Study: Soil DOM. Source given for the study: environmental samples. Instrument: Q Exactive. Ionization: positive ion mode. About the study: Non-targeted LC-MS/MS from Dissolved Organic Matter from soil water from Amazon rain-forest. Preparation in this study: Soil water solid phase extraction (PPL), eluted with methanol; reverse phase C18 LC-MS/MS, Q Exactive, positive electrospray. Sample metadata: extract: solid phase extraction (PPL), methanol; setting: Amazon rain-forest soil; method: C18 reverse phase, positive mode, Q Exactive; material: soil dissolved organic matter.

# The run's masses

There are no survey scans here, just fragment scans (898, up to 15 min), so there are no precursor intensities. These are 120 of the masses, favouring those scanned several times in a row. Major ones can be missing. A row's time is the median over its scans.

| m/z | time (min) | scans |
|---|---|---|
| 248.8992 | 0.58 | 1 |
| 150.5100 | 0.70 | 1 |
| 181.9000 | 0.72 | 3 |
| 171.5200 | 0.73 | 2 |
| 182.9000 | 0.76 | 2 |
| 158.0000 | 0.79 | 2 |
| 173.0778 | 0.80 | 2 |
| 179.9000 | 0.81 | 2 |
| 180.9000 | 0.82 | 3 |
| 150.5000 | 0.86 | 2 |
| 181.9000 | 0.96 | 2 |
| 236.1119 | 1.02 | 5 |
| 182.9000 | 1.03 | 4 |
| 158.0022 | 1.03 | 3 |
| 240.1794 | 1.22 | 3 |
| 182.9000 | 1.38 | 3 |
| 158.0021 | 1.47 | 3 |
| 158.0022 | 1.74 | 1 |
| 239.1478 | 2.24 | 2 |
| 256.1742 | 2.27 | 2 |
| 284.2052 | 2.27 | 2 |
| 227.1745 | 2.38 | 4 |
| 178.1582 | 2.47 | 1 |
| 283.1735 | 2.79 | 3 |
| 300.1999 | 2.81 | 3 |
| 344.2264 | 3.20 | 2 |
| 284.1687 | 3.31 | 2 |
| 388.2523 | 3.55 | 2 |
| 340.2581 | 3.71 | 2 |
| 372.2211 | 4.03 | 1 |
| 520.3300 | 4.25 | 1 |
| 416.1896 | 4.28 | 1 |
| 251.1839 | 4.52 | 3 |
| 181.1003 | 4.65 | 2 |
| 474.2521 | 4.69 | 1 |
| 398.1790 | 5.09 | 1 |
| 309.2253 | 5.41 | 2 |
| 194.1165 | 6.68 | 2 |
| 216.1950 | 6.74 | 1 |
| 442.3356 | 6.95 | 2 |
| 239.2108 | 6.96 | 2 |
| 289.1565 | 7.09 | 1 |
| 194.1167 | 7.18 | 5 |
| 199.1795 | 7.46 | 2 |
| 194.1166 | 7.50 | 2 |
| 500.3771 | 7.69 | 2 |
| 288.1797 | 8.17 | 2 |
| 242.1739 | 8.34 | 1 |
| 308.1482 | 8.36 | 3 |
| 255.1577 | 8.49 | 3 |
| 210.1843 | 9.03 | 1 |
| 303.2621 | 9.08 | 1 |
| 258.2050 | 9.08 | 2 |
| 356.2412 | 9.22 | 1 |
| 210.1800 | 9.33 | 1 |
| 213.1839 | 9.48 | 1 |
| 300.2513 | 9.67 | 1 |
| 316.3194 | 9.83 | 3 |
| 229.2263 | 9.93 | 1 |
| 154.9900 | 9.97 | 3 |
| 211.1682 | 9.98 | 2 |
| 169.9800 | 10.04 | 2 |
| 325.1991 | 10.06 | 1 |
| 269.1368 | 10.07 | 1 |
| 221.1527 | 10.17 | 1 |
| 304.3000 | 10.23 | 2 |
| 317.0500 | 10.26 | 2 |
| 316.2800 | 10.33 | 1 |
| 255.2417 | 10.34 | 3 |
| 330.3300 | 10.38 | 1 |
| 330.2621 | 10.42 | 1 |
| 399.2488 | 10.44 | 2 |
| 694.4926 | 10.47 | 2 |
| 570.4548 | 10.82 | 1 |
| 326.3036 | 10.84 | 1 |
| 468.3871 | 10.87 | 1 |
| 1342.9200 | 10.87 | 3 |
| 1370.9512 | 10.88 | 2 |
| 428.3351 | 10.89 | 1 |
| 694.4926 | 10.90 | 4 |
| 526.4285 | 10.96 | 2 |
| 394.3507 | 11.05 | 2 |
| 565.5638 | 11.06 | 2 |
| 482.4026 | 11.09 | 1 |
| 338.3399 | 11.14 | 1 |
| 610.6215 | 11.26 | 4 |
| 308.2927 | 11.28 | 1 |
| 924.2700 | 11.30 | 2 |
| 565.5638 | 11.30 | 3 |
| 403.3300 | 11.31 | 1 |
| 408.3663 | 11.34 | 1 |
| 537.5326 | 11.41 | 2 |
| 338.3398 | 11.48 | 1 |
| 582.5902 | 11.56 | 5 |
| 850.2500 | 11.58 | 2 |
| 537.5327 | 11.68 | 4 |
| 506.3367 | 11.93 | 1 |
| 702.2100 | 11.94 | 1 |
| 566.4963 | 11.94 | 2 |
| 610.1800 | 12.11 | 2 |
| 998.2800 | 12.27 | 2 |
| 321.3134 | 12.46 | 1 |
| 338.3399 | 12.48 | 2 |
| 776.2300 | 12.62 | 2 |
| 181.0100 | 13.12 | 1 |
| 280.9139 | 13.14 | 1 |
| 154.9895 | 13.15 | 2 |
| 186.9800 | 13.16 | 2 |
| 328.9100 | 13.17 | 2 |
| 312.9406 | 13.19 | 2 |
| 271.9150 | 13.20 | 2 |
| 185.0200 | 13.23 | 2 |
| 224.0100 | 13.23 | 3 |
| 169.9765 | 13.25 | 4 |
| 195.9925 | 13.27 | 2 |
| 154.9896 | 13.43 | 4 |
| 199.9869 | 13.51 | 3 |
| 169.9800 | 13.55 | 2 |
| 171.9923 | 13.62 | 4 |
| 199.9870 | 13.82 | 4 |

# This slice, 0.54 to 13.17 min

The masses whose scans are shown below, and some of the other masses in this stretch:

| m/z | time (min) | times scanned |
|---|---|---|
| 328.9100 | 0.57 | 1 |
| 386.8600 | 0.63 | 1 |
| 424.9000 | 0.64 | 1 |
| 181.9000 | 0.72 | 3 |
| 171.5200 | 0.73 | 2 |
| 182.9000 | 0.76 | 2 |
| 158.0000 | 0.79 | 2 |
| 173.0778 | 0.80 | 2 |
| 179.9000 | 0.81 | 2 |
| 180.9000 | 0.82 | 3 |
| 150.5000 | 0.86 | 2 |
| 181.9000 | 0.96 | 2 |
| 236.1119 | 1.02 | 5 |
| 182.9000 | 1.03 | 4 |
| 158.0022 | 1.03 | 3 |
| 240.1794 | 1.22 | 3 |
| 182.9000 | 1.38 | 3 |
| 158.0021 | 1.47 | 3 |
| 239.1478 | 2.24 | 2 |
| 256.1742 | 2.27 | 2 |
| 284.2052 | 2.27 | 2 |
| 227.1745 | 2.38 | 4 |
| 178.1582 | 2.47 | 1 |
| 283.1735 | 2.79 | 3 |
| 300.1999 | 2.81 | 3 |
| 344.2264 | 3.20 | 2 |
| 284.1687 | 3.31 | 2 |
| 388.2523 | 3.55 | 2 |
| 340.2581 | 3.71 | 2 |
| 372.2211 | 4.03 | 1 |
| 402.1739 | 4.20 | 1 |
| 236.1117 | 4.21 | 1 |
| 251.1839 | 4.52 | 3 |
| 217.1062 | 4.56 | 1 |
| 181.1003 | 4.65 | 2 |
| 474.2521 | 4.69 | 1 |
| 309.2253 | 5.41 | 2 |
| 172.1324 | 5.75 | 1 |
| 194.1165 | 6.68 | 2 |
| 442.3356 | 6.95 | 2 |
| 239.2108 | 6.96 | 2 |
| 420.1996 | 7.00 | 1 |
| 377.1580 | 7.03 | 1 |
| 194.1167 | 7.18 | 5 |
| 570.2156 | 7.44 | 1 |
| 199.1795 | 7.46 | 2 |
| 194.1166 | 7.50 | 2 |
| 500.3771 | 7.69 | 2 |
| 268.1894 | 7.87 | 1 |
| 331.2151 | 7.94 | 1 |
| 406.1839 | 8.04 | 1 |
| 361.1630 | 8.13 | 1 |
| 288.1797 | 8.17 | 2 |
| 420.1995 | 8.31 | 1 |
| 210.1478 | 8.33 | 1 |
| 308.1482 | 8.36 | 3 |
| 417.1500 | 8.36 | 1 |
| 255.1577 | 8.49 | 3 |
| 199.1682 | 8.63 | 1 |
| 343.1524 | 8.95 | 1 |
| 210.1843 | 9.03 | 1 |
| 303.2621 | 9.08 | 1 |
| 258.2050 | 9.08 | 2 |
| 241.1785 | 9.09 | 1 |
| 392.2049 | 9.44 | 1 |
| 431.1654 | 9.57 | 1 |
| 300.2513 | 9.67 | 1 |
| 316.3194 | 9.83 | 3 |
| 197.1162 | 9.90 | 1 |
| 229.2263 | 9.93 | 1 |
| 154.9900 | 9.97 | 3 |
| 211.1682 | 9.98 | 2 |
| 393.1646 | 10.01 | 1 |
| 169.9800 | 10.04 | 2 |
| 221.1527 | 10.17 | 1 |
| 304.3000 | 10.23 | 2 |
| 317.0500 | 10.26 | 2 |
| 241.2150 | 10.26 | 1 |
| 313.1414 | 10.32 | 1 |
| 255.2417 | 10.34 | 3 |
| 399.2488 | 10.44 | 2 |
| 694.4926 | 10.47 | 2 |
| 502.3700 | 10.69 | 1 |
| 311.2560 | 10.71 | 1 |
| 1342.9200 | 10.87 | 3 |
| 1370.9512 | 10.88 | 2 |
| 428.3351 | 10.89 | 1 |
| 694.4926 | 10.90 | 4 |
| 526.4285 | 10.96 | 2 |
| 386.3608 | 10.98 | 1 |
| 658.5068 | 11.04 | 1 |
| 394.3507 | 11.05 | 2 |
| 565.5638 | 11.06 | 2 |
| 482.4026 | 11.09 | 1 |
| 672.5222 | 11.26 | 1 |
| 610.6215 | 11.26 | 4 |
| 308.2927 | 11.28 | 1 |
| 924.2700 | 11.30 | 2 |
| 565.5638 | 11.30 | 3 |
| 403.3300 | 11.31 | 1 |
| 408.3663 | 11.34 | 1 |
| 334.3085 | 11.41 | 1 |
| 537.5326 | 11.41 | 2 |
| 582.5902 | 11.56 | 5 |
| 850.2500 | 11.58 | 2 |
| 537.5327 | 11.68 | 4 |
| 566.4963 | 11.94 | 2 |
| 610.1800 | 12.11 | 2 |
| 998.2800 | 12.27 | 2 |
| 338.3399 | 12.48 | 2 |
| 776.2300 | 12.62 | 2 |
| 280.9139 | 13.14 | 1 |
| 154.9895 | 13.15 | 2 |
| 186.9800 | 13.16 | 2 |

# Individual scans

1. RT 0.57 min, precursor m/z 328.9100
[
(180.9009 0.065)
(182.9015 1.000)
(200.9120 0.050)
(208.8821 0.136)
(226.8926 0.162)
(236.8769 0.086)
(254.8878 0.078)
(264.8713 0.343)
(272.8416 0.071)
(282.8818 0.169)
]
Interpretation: Reads as inorganic or metal-containing ion.

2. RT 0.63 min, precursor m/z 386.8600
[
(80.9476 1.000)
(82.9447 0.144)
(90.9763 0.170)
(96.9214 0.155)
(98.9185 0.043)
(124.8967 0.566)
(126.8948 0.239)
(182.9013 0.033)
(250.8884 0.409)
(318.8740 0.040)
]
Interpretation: Reads as inorganic or metal-containing ion.

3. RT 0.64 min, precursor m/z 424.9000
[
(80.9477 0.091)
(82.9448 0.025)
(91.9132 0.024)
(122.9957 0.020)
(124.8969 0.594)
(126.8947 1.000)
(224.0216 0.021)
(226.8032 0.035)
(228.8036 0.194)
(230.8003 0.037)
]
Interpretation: Reads as inorganic or metal-containing ion.

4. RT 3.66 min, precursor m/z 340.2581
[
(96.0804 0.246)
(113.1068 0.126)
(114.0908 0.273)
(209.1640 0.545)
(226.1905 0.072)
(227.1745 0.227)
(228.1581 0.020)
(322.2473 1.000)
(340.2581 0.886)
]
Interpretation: The ion is C18H34N3O3+.
Peaks: 96.0804 C6H10N+ | 113.1068 C6H13N2+ | 114.0908 C6H12NO+ | 209.1640 C12H21N2O+ | 226.1905 C12H24N3O+ | 227.1745 C12H23N2O2+ | 322.2473 C18H32N3O2+ | 340.2581 C18H34N3O3+ precursor

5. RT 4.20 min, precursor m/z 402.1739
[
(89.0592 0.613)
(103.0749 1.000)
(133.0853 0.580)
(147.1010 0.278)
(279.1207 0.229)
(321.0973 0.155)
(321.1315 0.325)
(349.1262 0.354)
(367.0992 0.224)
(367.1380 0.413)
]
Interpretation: C18H28NO9+; most likely C18H24O9 as [M+NH4]+. No structure assigned.
Peaks: 89.0592 C4H9O2+ | 103.0749 C5H11O2+ | 133.0853 C6H13O3+ | 147.1010 C7H15O3+ | 279.1207 C15H19O5+ | 321.1315 C17H21O6+ | 349.1262 C18H21O7+ | 367.1380 C18H23O8+

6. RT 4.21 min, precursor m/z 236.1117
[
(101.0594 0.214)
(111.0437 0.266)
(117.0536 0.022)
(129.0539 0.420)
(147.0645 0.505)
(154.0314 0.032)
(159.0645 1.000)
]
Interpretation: [M+NH4]+ of C9H14O6; probably triacetin, CC(=O)OCC(COC(C)=O)OC(C)=O or a near isomer.
Peaks: 101.0594 C5H9O2+ | 111.0437 C6H7O2+ | 129.0539 C6H9O3+ | 147.0645 C6H11O4+ | 159.0645 C7H11O4+
Candidates for C9H14O6 [M+NH4]+, with the chance of each: triacetin, CC(=O)OCC(COC(C)=O)OC(C)=O: 36% | 1,1-diacetyloxypropan-2-yl acetate, CC(=O)OC(C)C(OC(C)=O)OC(C)=O: 4% | none of these: 60%

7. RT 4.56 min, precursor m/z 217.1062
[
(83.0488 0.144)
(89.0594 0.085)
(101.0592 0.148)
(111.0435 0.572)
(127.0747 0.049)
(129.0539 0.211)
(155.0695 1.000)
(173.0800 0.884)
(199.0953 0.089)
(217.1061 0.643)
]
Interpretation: The ion is C10H17O5+.
Peaks: 83.0488 C5H7O+ | 89.0594 C4H9O2+ | 101.0592 C5H9O2+ | 111.0435 C6H7O2+ | 127.0747 C7H11O2+ | 129.0539 C6H9O3+ | 155.0695 C8H11O3+ | 173.0800 C8H13O4+ | 199.0953 C10H15O4+ | 217.1061 C10H17O5+ precursor

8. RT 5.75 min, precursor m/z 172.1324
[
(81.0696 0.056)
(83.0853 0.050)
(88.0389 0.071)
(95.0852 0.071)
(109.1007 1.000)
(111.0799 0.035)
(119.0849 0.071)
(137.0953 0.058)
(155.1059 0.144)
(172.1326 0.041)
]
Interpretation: C9H18NO2+; most likely C9H14O2 as [M+NH4]+. No structure assigned.
Peaks: 81.0696 C6H9+ | 83.0853 C6H11+ | 95.0852 C7H11+ | 109.1007 C8H13+ | 119.0849 C9H11+ | 137.0953 C9H13O+ | 155.1059 C9H15O2+ | 172.1326 C9H18NO2+ precursor

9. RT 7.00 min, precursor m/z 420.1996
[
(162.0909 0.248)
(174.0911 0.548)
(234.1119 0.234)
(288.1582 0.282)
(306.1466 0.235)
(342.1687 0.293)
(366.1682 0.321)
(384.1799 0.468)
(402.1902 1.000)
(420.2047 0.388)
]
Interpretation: C22H30NO7+; most likely C22H29NO7 as [M+H]+. No structure assigned.
Peaks: 162.0909 C10H12NO+ | 174.0911 C11H12NO+ | 234.1119 C13H16NO3+ | 288.1582 C17H22NO3+ | 306.1466 C20H20NO2+ | 342.1687 C20H24NO4+ | 366.1682 C22H24NO4+ | 384.1799 C22H26NO5+ | 402.1902 C22H28NO6+ | 420.2047 C22H30NO7+ precursor

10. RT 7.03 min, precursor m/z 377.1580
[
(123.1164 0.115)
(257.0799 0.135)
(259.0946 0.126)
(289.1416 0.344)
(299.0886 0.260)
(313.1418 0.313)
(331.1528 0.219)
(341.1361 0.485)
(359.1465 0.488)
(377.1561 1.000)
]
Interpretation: The ion is C20H25O7+.
Peaks: 123.1164 C9H15+ | 257.0799 C15H13O4+ | 259.0946 C15H15O4+ | 289.1416 C17H21O4+ | 313.1418 C19H21O4+ | 331.1528 C19H23O5+ | 341.1361 C20H21O5+ | 359.1465 C20H23O6+ | 377.1561 C20H25O7+ precursor

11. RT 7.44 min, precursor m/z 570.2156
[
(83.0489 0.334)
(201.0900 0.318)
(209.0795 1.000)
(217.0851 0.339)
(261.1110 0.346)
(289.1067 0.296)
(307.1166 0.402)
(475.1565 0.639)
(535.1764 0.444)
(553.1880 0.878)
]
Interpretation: Best ion formula, uncertain: C26H36NO13+.
Peaks: 83.0489 C5H7O+ | 201.0900 C13H13O2+ | 209.0795 C11H13O4+ | 217.0851 C13H13O3+ | 261.1110 C15H17O4+ | 289.1067 C16H17O5+ | 307.1166 C16H19O6+ | 475.1565 C24H27O10+ | 553.1880 C26H33O13+

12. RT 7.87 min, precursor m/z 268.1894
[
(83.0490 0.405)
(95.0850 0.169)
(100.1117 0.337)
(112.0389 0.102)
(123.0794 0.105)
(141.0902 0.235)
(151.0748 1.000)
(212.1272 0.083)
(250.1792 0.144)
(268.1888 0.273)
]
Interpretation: The ion is C15H26NO3+.
Peaks: 83.0490 C5H7O+ | 95.0850 C7H11+ | 100.1117 C6H14N+ | 112.0389 C5H6NO2+ | 123.0794 C8H11O+ | 141.0902 C8H13O2+ | 151.0748 C9H11O2+ | 212.1272 C11H18NO3+ | 250.1792 C15H24NO2+ | 268.1888 C15H26NO3+ precursor

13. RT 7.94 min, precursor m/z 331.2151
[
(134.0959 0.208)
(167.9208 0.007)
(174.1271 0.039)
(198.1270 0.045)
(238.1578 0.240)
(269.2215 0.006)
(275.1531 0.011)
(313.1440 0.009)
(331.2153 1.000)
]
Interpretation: The ion is C23H27N2+.
Peaks: 134.0959 C9H12N+ | 174.1271 C12H16N+ | 198.1270 C14H16N+ | 238.1578 C17H20N+ | 275.1531 C19H19N2+ | 331.2153 C23H27N2+ precursor

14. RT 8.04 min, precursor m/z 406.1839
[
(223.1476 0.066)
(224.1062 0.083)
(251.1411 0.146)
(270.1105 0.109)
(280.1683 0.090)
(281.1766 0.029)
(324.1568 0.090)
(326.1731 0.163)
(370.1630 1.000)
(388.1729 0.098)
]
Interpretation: C21H28NO7+; most likely C21H27NO7 as [M+H]+. No structure assigned.
Peaks: 223.1476 C17H19+ | 224.1062 C15H14NO+ | 251.1411 C18H19O+ | 270.1105 C16H16NO3+ | 280.1683 C19H22NO+ | 324.1568 C20H22NO3+ | 326.1731 C20H24NO3+ | 370.1630 C21H24NO5+ | 388.1729 C21H26NO6+

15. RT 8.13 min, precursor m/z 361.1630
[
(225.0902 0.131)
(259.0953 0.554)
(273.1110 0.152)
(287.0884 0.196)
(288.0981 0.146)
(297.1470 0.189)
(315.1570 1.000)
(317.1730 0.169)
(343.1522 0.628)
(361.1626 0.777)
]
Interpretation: C20H25O6+; most likely C20H24O6 as [M+H]+. No structure assigned.
Peaks: 225.0902 C15H13O2+ | 259.0953 C15H15O4+ | 273.1110 C16H17O4+ | 288.0981 C16H16O5+• | 297.1470 C19H21O3+ | 315.1570 C19H23O4+ | 317.1730 C19H25O4+ | 343.1522 C20H23O5+ | 361.1626 C20H25O6+ precursor
Candidates for C20H24O6 [M+H]+, with the chance of each: CC(CO)C1=C(O)C2=C(C(=O)C1=O)C13CCCC(C)(C)C1CC2OC3=O: 19% | CC(C)C1=C(O)C2=C(C(=O)C1=O)C1(C)CCCC(C)(C)C1C(=O)OC2=O: 19% | none of these: 62%

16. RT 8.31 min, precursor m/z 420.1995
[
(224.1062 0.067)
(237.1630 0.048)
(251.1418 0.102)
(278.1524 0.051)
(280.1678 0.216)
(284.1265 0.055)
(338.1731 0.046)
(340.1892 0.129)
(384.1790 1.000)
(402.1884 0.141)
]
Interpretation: C22H30NO7+; most likely C22H29NO7 as [M+H]+. No structure assigned.
Peaks: 224.1062 C15H14NO+ | 237.1630 C18H21+ | 251.1418 C18H19O+ | 278.1524 C19H20NO+ | 280.1678 C19H22NO+ | 284.1265 C17H18NO3+ | 338.1731 C21H24NO3+ | 340.1892 C21H26NO3+ | 384.1790 C22H26NO5+ | 402.1884 C22H28NO6+

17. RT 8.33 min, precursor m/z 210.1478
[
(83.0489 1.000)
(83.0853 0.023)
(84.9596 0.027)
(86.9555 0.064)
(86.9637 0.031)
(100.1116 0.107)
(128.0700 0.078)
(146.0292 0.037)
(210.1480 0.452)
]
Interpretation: The ion is C12H20NO2+.
Peaks: 83.0489 C5H7O+ | 100.1116 C6H14N+ | 128.0700 C6H10NO2+ | 210.1480 C12H20NO2+ precursor

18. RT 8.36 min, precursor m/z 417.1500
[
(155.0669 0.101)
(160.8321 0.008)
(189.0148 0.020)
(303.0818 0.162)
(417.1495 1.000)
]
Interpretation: C20H26NaO8+; most likely C20H26O8 as [M+Na]+. No structure assigned.
Peaks: 155.0669 C6H12NaO3+ | 189.0148 C8H6NaO4+ | 303.0818 C14H16NaO6+ | 417.1495 C20H26NaO8+ precursor
Candidates for C20H26O8 [M+Na]+, with the chance of each: 6-[2-(5-carboxypentoxycarbonyl)benzoyl]oxyhexanoic acid, O=C(O)CCCCCOC(=O)c1ccccc1C(=O)OCCCCCC(=O)O: 23% | bis(2-hydroxyhexanoyl) benzene-1,2-dicarboxylate, CCCCC(O)C(=O)OC(=O)c1ccccc1C(=O)OC(=O)C(O)CCCC: 3% | CC(C)(C)C(OC(=O)c1ccccc1C(=O)OC(C(=O)O)C(C)(C)C)C(=O)O: 3% | none of these: 71%

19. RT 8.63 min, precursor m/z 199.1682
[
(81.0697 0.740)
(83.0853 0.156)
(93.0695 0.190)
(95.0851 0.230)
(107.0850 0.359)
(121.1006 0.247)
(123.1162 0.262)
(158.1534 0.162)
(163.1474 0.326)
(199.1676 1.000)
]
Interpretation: The ion is C12H23O2+.
Peaks: 81.0697 C6H9+ | 83.0853 C6H11+ | 93.0695 C7H9+ | 95.0851 C7H11+ | 107.0850 C8H11+ | 121.1006 C9H13+ | 123.1162 C9H15+ | 163.1474 C12H19+ | 199.1676 C12H23O2+ precursor

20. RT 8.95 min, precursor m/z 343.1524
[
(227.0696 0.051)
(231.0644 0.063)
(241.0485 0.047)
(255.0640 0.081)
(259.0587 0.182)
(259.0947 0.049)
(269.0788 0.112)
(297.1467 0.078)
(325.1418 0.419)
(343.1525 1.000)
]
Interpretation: The ion is C20H23O5+.
Peaks: 227.0696 C14H11O3+ | 231.0644 C13H11O4+ | 241.0485 C14H9O4+ | 255.0640 C15H11O4+ | 259.0587 C14H11O5+ | 259.0947 C15H15O4+ | 269.0788 C16H13O4+ | 297.1467 C19H21O3+ | 325.1418 C20H21O4+ | 343.1525 C20H23O5+ precursor

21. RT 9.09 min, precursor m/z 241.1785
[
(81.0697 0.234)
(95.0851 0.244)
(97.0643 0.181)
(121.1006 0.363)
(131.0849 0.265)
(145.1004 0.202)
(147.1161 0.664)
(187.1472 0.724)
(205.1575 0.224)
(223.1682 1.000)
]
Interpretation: A weak lead: FA 14:2;O, C14H24O3, [M+H]+.
Peaks: 81.0697 C6H9+ | 95.0851 C7H11+ | 97.0643 C6H9O+ | 121.1006 C9H13+ | 131.0849 C10H11+ | 145.1004 C11H13+ | 147.1161 C11H15+ | 187.1472 C14H19+ | 205.1575 C14H21O+ | 223.1682 C14H23O2+

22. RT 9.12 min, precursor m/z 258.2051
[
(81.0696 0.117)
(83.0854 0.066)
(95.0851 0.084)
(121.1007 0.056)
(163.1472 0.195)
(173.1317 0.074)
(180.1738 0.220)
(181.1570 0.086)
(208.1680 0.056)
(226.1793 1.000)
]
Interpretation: Elutes with scan 21, and the two masses fit one molecule, C14H24O3, as [M+H]+ there and [M+NH4]+ here. That would make the ion C14H28NO3+.
Peaks: 81.0696 C6H9+ | 83.0854 C6H11+ | 95.0851 C7H11+ | 121.1007 C9H13+ | 163.1472 C12H19+ | 173.1317 C13H17+ | 180.1738 C12H22N+ | 181.1570 C12H21O+ | 208.1680 C13H22NO+ | 226.1793 C13H24NO2+
Candidates for C14H27NO3 [M+H]+, with the chance of each: COC(=O)CCCCCCCCCCCC(N)=O (in silico): 9% | 14-amino-14-oxotetradecanoic acid, NC(=O)CCCCCCCCCCCCC(=O)O (in silico): 3% | none of these: 88%

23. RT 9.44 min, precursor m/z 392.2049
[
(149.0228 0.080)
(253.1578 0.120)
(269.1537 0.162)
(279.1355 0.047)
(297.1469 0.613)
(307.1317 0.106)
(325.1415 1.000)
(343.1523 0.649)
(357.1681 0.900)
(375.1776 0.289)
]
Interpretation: C21H30NO6+; most likely C21H26O6 as [M+NH4]+. No structure assigned.
Peaks: 149.0228 C8H5O3+ | 253.1578 C18H21O+ | 297.1469 C19H21O3+ | 307.1317 C20H19O3+ | 325.1415 C20H21O4+ | 343.1523 C20H23O5+ | 357.1681 C21H25O5+ | 375.1776 C21H27O6+

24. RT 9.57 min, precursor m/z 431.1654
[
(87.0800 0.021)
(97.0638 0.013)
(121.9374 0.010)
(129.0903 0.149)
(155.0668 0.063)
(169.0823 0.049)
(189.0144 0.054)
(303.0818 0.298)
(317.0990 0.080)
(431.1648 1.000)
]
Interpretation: C21H28NaO8+; most likely C21H28O8 as [M+Na]+. No structure assigned.
Peaks: 87.0800 C5H11O+ | 97.0638 C6H9O+ | 129.0903 C7H13O2+ | 155.0668 C6H12NaO3+ | 169.0823 C7H14NaO3+ | 189.0144 C8H6NaO4+ | 303.0818 C14H16NaO6+ | 317.0990 C15H18NaO6+ | 431.1648 C21H28NaO8+ precursor

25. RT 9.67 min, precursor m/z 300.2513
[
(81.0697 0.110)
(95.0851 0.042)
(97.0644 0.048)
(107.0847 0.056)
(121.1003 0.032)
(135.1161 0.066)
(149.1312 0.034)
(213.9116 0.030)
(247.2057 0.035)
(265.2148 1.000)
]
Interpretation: The ion is C17H34NO3+.
Peaks: 81.0697 C6H9+ | 95.0851 C7H11+ | 97.0644 C6H9O+ | 107.0847 C8H11+ | 135.1161 C10H15+ | 265.2148 C17H29O2+

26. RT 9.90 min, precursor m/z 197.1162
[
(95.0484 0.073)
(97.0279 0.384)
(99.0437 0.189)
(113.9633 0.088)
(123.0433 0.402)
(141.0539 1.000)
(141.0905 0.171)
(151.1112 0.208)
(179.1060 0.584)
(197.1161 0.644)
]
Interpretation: The ion is C11H17O3+.
Peaks: 95.0484 C6H7O+ | 97.0279 C5H5O2+ | 99.0437 C5H7O2+ | 123.0433 C7H7O2+ | 141.0539 C7H9O3+ | 141.0905 C8H13O2+ | 151.1112 C10H15O+ | 179.1060 C11H15O2+ | 197.1161 C11H17O3+ precursor

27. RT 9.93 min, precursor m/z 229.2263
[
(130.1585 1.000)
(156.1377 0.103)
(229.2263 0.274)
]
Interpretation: C13H29N2O+; most likely C13H28N2O as [M+H]+. No structure assigned.
Peaks: 130.1585 C8H20N+ | 156.1377 C9H18NO+ | 229.2263 C13H29N2O+ precursor
Candidates for C13H28N2O [M+H]+, with the chance of each: 1,1,3-tributylurea, CCCCNC(=O)N(CCCC)CCCC: 28% | none of these: 72%

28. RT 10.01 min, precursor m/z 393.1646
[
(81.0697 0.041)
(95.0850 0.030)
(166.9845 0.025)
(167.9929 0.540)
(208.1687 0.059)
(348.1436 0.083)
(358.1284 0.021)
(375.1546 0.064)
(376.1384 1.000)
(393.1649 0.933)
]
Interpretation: C20H29N2O2S2+; most likely C20H28N2O2S2 as [M+H]+. No structure assigned.
Peaks: 81.0697 C6H9+ | 167.9929 C7H6NS2+ | 208.1687 C13H22NO+ | 348.1436 C19H26NOS2+ | 375.1546 C20H27N2OS2+ | 376.1384 C20H26NO2S2+ | 393.1649 C20H29N2O2S2+ precursor

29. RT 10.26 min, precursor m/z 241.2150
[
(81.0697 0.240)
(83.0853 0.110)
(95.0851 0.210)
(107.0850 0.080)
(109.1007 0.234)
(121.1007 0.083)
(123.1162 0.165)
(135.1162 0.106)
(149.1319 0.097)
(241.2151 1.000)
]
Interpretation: C15H29O2+; most likely C15H28O2 as [M+H]+. No structure assigned.
Peaks: 81.0697 C6H9+ | 83.0853 C6H11+ | 95.0851 C7H11+ | 107.0850 C8H11+ | 109.1007 C8H13+ | 121.1007 C9H13+ | 123.1162 C9H15+ | 241.2151 C15H29O2+ precursor

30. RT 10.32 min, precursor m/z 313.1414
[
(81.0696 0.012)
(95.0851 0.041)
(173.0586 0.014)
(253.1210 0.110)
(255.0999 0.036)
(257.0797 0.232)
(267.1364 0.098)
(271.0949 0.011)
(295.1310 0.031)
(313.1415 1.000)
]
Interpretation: The ion is C19H21O4+.
Peaks: 81.0696 C6H9+ | 95.0851 C7H11+ | 173.0586 C11H9O2+ | 253.1210 C17H17O2+ | 255.0999 C16H15O3+ | 257.0797 C15H13O4+ | 267.1364 C18H19O2+ | 271.0949 C16H15O4+ | 295.1310 C19H19O3+ | 313.1415 C19H21O4+ precursor

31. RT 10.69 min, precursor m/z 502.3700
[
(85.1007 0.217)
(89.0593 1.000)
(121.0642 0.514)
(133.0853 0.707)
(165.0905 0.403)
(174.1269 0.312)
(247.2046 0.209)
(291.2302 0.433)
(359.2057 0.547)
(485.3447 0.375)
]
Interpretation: The ion is C27H52NO7+.
Peaks: 85.1007 C6H13+ | 121.0642 C8H9O+ | 165.0905 C10H13O2+ | 174.1269 C12H16N+ | 247.2046 C17H27O+ | 359.2057 C18H31O7+ | 485.3447 C27H49O7+

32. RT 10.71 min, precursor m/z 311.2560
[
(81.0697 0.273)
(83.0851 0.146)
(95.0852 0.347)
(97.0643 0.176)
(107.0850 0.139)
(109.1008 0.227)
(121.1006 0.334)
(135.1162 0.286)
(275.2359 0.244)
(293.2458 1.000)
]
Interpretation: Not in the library, but it fragments like FA 20:2 offset by +1.9793 = +O -CH2. That gives C19H34O3 ([M+H]+). The scaffold is a hypothesis.
Peaks: 81.0697 C6H9+ | 83.0851 C6H11+ | 95.0852 C7H11+ | 97.0643 C6H9O+ | 107.0850 C8H11+ | 109.1008 C8H13+ | 121.1006 C9H13+ | 135.1162 C10H15+ | 275.2359 C19H31O+ | 293.2458 C19H33O2+

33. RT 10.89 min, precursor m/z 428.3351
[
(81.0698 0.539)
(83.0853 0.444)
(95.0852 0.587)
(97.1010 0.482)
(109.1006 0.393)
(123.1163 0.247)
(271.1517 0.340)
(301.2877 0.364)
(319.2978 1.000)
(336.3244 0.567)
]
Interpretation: The ion is C24H46NO5+.
Peaks: 81.0698 C6H9+ | 83.0853 C6H11+ | 95.0852 C7H11+ | 97.1010 C7H13+ | 109.1006 C8H13+ | 123.1163 C9H15+ | 301.2877 C22H37+ | 319.2978 C22H39O+ | 336.3244 C22H42NO+

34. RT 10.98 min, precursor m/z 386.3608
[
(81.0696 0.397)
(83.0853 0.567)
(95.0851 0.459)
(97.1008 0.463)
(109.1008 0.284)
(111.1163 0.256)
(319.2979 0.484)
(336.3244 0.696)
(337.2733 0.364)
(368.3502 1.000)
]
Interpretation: C23H48NO3+; most likely C23H47NO3 as [M+H]+. No structure assigned.
Peaks: 81.0696 C6H9+ | 83.0853 C6H11+ | 95.0851 C7H11+ | 97.1008 C7H13+ | 109.1008 C8H13+ | 111.1163 C8H15+ | 319.2979 C22H39O+ | 336.3244 C22H42NO+ | 368.3502 C23H46NO2+

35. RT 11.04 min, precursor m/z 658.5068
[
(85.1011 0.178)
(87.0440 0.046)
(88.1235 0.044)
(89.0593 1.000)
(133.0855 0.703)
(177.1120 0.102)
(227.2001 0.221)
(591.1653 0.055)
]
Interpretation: C33H72NO11+; most likely C33H68O11 as [M+NH4]+. No structure assigned. Class: Organooxygen compounds.
Peaks: 85.1011 C6H13+ | 87.0440 C4H7O2+ | 89.0593 C4H9O2+ | 133.0855 C6H13O3+ | 177.1120 C8H17O4+ | 227.2001 C14H27O2+
Candidates for C33H68O11 [M+NH4]+, with the chance of each: C13-Alcohol-10-ethoxylate, CCCCCCCCCCCCCOCCOCCOCCOCCOCCOCCOCCOCCOCCOCCO: 43% | CC(C)CCCCCCCCCCOCCOCCOCCOCCOCCOCCOCCOCCOCCOCCO: 5% | none of these: 52%

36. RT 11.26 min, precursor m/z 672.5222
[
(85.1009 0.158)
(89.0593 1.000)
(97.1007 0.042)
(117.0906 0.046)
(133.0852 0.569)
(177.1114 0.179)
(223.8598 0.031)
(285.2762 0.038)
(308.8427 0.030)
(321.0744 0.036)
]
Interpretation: C34H74NO11+; most likely C34H70O11 as [M+NH4]+. No structure assigned.
Peaks: 85.1009 C6H13+ | 89.0593 C4H9O2+ | 97.1007 C7H13+ | 117.0906 C6H13O2+ | 133.0852 C6H13O3+ | 177.1114 C8H17O4+
Candidates for C34H70O11 [M+NH4]+, with the chance of each: CCCCCCCCCCCCCCOCCOCCOCCOCCOCCOCCOCCOCCOCCOCCO: 50% | none of these: 50%

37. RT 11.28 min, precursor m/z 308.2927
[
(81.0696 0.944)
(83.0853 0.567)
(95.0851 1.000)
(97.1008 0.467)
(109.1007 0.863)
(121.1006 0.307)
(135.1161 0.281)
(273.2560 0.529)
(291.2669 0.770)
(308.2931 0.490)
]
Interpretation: The ion is C20H38NO+.
Peaks: 81.0696 C6H9+ | 83.0853 C6H11+ | 95.0851 C7H11+ | 97.1008 C7H13+ | 109.1007 C8H13+ | 121.1006 C9H13+ | 135.1161 C10H15+ | 273.2560 C20H33+ | 291.2669 C20H35O+ | 308.2931 C20H38NO+ precursor

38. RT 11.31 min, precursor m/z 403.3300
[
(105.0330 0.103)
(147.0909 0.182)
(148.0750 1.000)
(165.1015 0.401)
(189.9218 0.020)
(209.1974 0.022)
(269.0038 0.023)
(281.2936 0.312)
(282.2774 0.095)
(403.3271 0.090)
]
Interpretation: C25H43N2O2+; most likely C25H42N2O2 as [M+H]+. No structure assigned.
Peaks: 105.0330 C7H5O+ | 147.0909 C9H11N2+ | 148.0750 C9H10NO+ | 165.1015 C9H13N2O+ | 281.2936 C18H37N2+ | 282.2774 C18H36NO+ | 403.3271 C25H43N2O2+ precursor

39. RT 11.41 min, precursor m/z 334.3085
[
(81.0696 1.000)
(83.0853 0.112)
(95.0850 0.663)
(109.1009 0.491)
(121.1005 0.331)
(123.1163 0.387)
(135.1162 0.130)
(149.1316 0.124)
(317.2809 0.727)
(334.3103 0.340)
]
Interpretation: The ion is C22H40NO+.
Peaks: 81.0696 C6H9+ | 83.0853 C6H11+ | 95.0850 C7H11+ | 109.1009 C8H13+ | 121.1005 C9H13+ | 123.1163 C9H15+ | 135.1162 C10H15+ | 149.1316 C11H17+ | 334.3103 C22H40NO+ precursor

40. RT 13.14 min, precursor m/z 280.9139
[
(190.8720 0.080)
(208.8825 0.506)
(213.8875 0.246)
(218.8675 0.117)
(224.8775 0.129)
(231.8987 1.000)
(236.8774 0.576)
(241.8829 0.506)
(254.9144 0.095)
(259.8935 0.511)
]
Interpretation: Reads as inorganic or metal-containing ion.

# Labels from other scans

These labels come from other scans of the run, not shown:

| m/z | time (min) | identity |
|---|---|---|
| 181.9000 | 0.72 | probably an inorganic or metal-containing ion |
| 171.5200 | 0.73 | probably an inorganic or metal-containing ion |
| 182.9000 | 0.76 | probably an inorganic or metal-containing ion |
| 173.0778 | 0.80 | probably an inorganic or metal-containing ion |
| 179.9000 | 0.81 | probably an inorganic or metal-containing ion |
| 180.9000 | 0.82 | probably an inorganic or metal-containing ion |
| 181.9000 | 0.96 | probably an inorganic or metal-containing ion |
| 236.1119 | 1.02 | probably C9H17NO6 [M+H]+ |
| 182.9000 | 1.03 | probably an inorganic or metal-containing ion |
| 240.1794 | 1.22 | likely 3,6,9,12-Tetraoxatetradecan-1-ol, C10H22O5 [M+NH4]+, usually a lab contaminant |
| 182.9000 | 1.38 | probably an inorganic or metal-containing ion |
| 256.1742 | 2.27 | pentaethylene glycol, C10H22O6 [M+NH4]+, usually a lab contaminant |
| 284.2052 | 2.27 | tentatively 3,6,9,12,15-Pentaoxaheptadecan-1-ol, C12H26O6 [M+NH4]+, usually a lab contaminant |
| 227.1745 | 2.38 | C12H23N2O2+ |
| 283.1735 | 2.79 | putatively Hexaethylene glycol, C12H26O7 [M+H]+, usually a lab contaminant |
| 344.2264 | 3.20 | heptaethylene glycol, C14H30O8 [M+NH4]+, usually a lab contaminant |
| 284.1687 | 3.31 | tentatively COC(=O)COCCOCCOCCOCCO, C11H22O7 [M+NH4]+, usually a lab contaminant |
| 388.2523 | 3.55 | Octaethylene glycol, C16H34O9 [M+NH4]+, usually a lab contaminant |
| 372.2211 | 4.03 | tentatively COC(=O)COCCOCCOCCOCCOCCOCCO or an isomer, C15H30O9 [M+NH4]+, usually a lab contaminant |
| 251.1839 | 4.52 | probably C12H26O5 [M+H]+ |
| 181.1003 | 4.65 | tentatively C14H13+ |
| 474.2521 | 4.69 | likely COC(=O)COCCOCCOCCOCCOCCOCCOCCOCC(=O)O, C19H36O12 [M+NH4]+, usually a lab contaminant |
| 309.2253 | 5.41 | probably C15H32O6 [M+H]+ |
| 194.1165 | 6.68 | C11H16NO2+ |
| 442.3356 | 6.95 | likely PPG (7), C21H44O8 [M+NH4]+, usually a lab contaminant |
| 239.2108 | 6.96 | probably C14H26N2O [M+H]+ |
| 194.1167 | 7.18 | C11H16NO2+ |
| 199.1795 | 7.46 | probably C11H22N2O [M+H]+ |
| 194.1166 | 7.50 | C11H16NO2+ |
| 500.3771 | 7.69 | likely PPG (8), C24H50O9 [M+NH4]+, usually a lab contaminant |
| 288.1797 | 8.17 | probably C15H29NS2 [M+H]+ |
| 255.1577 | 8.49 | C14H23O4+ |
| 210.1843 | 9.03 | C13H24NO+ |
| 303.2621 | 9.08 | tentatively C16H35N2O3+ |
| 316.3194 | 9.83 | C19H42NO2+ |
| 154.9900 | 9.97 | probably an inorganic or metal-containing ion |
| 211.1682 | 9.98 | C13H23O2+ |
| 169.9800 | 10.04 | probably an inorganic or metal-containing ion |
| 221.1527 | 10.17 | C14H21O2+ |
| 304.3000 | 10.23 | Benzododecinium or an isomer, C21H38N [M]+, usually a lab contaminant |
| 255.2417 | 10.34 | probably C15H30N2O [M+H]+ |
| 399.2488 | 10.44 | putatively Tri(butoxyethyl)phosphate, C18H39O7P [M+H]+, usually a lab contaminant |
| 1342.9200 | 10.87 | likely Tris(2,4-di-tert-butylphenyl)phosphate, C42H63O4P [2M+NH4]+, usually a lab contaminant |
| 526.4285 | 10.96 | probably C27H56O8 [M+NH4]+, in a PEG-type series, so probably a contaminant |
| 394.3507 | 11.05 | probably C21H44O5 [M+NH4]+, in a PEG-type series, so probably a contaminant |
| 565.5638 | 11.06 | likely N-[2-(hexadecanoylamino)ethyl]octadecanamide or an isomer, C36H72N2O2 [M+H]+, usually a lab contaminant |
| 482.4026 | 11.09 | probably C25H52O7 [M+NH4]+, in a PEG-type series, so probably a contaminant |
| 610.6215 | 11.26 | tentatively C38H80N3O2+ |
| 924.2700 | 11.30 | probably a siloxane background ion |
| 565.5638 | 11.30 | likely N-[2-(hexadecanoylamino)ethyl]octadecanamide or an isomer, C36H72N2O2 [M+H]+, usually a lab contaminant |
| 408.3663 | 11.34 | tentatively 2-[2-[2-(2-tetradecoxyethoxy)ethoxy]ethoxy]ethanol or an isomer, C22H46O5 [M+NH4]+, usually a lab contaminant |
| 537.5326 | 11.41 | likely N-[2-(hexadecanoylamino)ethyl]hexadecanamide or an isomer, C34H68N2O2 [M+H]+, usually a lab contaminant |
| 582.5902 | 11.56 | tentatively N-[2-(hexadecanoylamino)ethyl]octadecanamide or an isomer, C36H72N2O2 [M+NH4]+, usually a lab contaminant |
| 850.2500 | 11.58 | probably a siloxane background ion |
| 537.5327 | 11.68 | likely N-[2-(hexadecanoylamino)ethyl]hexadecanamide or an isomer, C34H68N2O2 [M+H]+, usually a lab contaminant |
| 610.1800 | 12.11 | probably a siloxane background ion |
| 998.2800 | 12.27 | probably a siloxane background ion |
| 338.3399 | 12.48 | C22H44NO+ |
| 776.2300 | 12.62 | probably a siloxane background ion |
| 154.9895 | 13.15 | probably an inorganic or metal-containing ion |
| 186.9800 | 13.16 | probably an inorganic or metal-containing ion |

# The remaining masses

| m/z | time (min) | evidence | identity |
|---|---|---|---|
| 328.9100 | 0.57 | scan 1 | probably an inorganic or metal-containing ion |
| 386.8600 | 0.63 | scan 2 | probably an inorganic or metal-containing ion |
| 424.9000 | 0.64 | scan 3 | probably an inorganic or metal-containing ion |
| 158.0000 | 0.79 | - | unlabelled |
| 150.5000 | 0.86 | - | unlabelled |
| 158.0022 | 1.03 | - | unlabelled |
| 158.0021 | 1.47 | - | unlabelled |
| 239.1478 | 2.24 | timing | probably [M+H]+ of the molecule that gives 256.1742 (pentaethylene glycol), usually a lab contaminant |
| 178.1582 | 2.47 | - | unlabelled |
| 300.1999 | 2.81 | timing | probably [M+NH4]+ of the molecule that gives 283.1735 (putatively Hexaethylene glycol), usually a lab contaminant |
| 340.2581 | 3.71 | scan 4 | C18H34N3O3+ |
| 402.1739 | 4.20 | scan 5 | probably C18H24O9 [M+NH4]+ |
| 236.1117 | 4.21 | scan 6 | likely triacetin or an isomer, C9H14O6 [M+NH4]+ |
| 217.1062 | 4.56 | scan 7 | C10H17O5+ |
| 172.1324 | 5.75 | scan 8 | probably C9H14O2 [M+NH4]+ |
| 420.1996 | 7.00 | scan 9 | probably C22H29NO7 [M+H]+ |
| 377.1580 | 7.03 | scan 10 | C20H25O7+ |
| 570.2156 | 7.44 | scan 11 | tentatively C26H36NO13+ |
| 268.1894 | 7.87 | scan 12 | C15H26NO3+ |
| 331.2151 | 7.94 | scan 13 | C23H27N2+ |
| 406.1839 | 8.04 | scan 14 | probably C21H27NO7 [M+H]+ |
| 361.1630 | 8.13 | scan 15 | probably C20H24O6 [M+H]+ |
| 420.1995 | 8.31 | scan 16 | probably C22H29NO7 [M+H]+ |
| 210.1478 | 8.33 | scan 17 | C12H20NO2+ |
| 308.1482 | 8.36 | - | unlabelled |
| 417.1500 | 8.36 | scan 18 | probably C20H26O8 [M+Na]+ |
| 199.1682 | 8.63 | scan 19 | C12H23O2+ |
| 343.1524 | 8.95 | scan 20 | C20H23O5+ |
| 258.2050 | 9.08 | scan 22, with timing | probably [M+NH4]+ of the molecule that gives 241.1785 (tentatively FA 14:2;O) |
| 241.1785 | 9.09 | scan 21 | tentatively FA 14:2;O, C14H24O3 [M+H]+ |
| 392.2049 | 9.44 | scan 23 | probably C21H26O6 [M+NH4]+ |
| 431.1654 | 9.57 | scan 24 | probably C21H28O8 [M+Na]+ |
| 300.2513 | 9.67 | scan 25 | C17H34NO3+ |
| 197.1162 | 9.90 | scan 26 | C11H17O3+ |
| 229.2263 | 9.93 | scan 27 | probably C13H28N2O [M+H]+ |
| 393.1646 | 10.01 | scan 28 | probably C20H28N2O2S2 [M+H]+ |
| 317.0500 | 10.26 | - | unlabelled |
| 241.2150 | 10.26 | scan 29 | probably C15H28O2 [M+H]+ |
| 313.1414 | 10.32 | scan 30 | C19H21O4+ |
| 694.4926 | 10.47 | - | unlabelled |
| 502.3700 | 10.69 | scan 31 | C27H52NO7+, in a PEG-type series, so probably a contaminant |
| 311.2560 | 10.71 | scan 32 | probably C19H34O3 [M+H]+ |
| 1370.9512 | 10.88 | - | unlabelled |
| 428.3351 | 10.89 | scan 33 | C24H46NO5+ |
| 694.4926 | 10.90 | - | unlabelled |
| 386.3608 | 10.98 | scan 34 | probably C23H47NO3 [M+H]+ |
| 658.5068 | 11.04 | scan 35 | probably C33H68O11 [M+NH4]+ |
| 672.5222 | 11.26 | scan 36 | probably C34H70O11 [M+NH4]+, in a PEG-type series, so probably a contaminant |
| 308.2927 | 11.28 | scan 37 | C20H38NO+ |
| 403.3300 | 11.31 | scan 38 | probably C25H42N2O2 [M+H]+ |
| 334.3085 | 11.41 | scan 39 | C22H40NO+ |
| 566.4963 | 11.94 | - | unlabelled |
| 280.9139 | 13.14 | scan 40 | probably an inorganic or metal-containing ion |

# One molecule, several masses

- At 2.27 min, 2 masses probably come from one molecule, pentaethylene glycol (C10H22O6), usually a lab contaminant: 256.1742 [M+NH4]+ and 239.1478 [M+H]+.
- At 2.79 min, 2 masses probably come from one molecule, putatively Hexaethylene glycol (C12H26O7), usually a lab contaminant: 283.1735 [M+H]+ and 300.1999 [M+NH4]+.
- At 9.09 min, 2 masses probably come from one molecule, tentatively FA 14:2;O (C14H24O3): 241.1785 [M+H]+ and 258.2050 [M+NH4]+.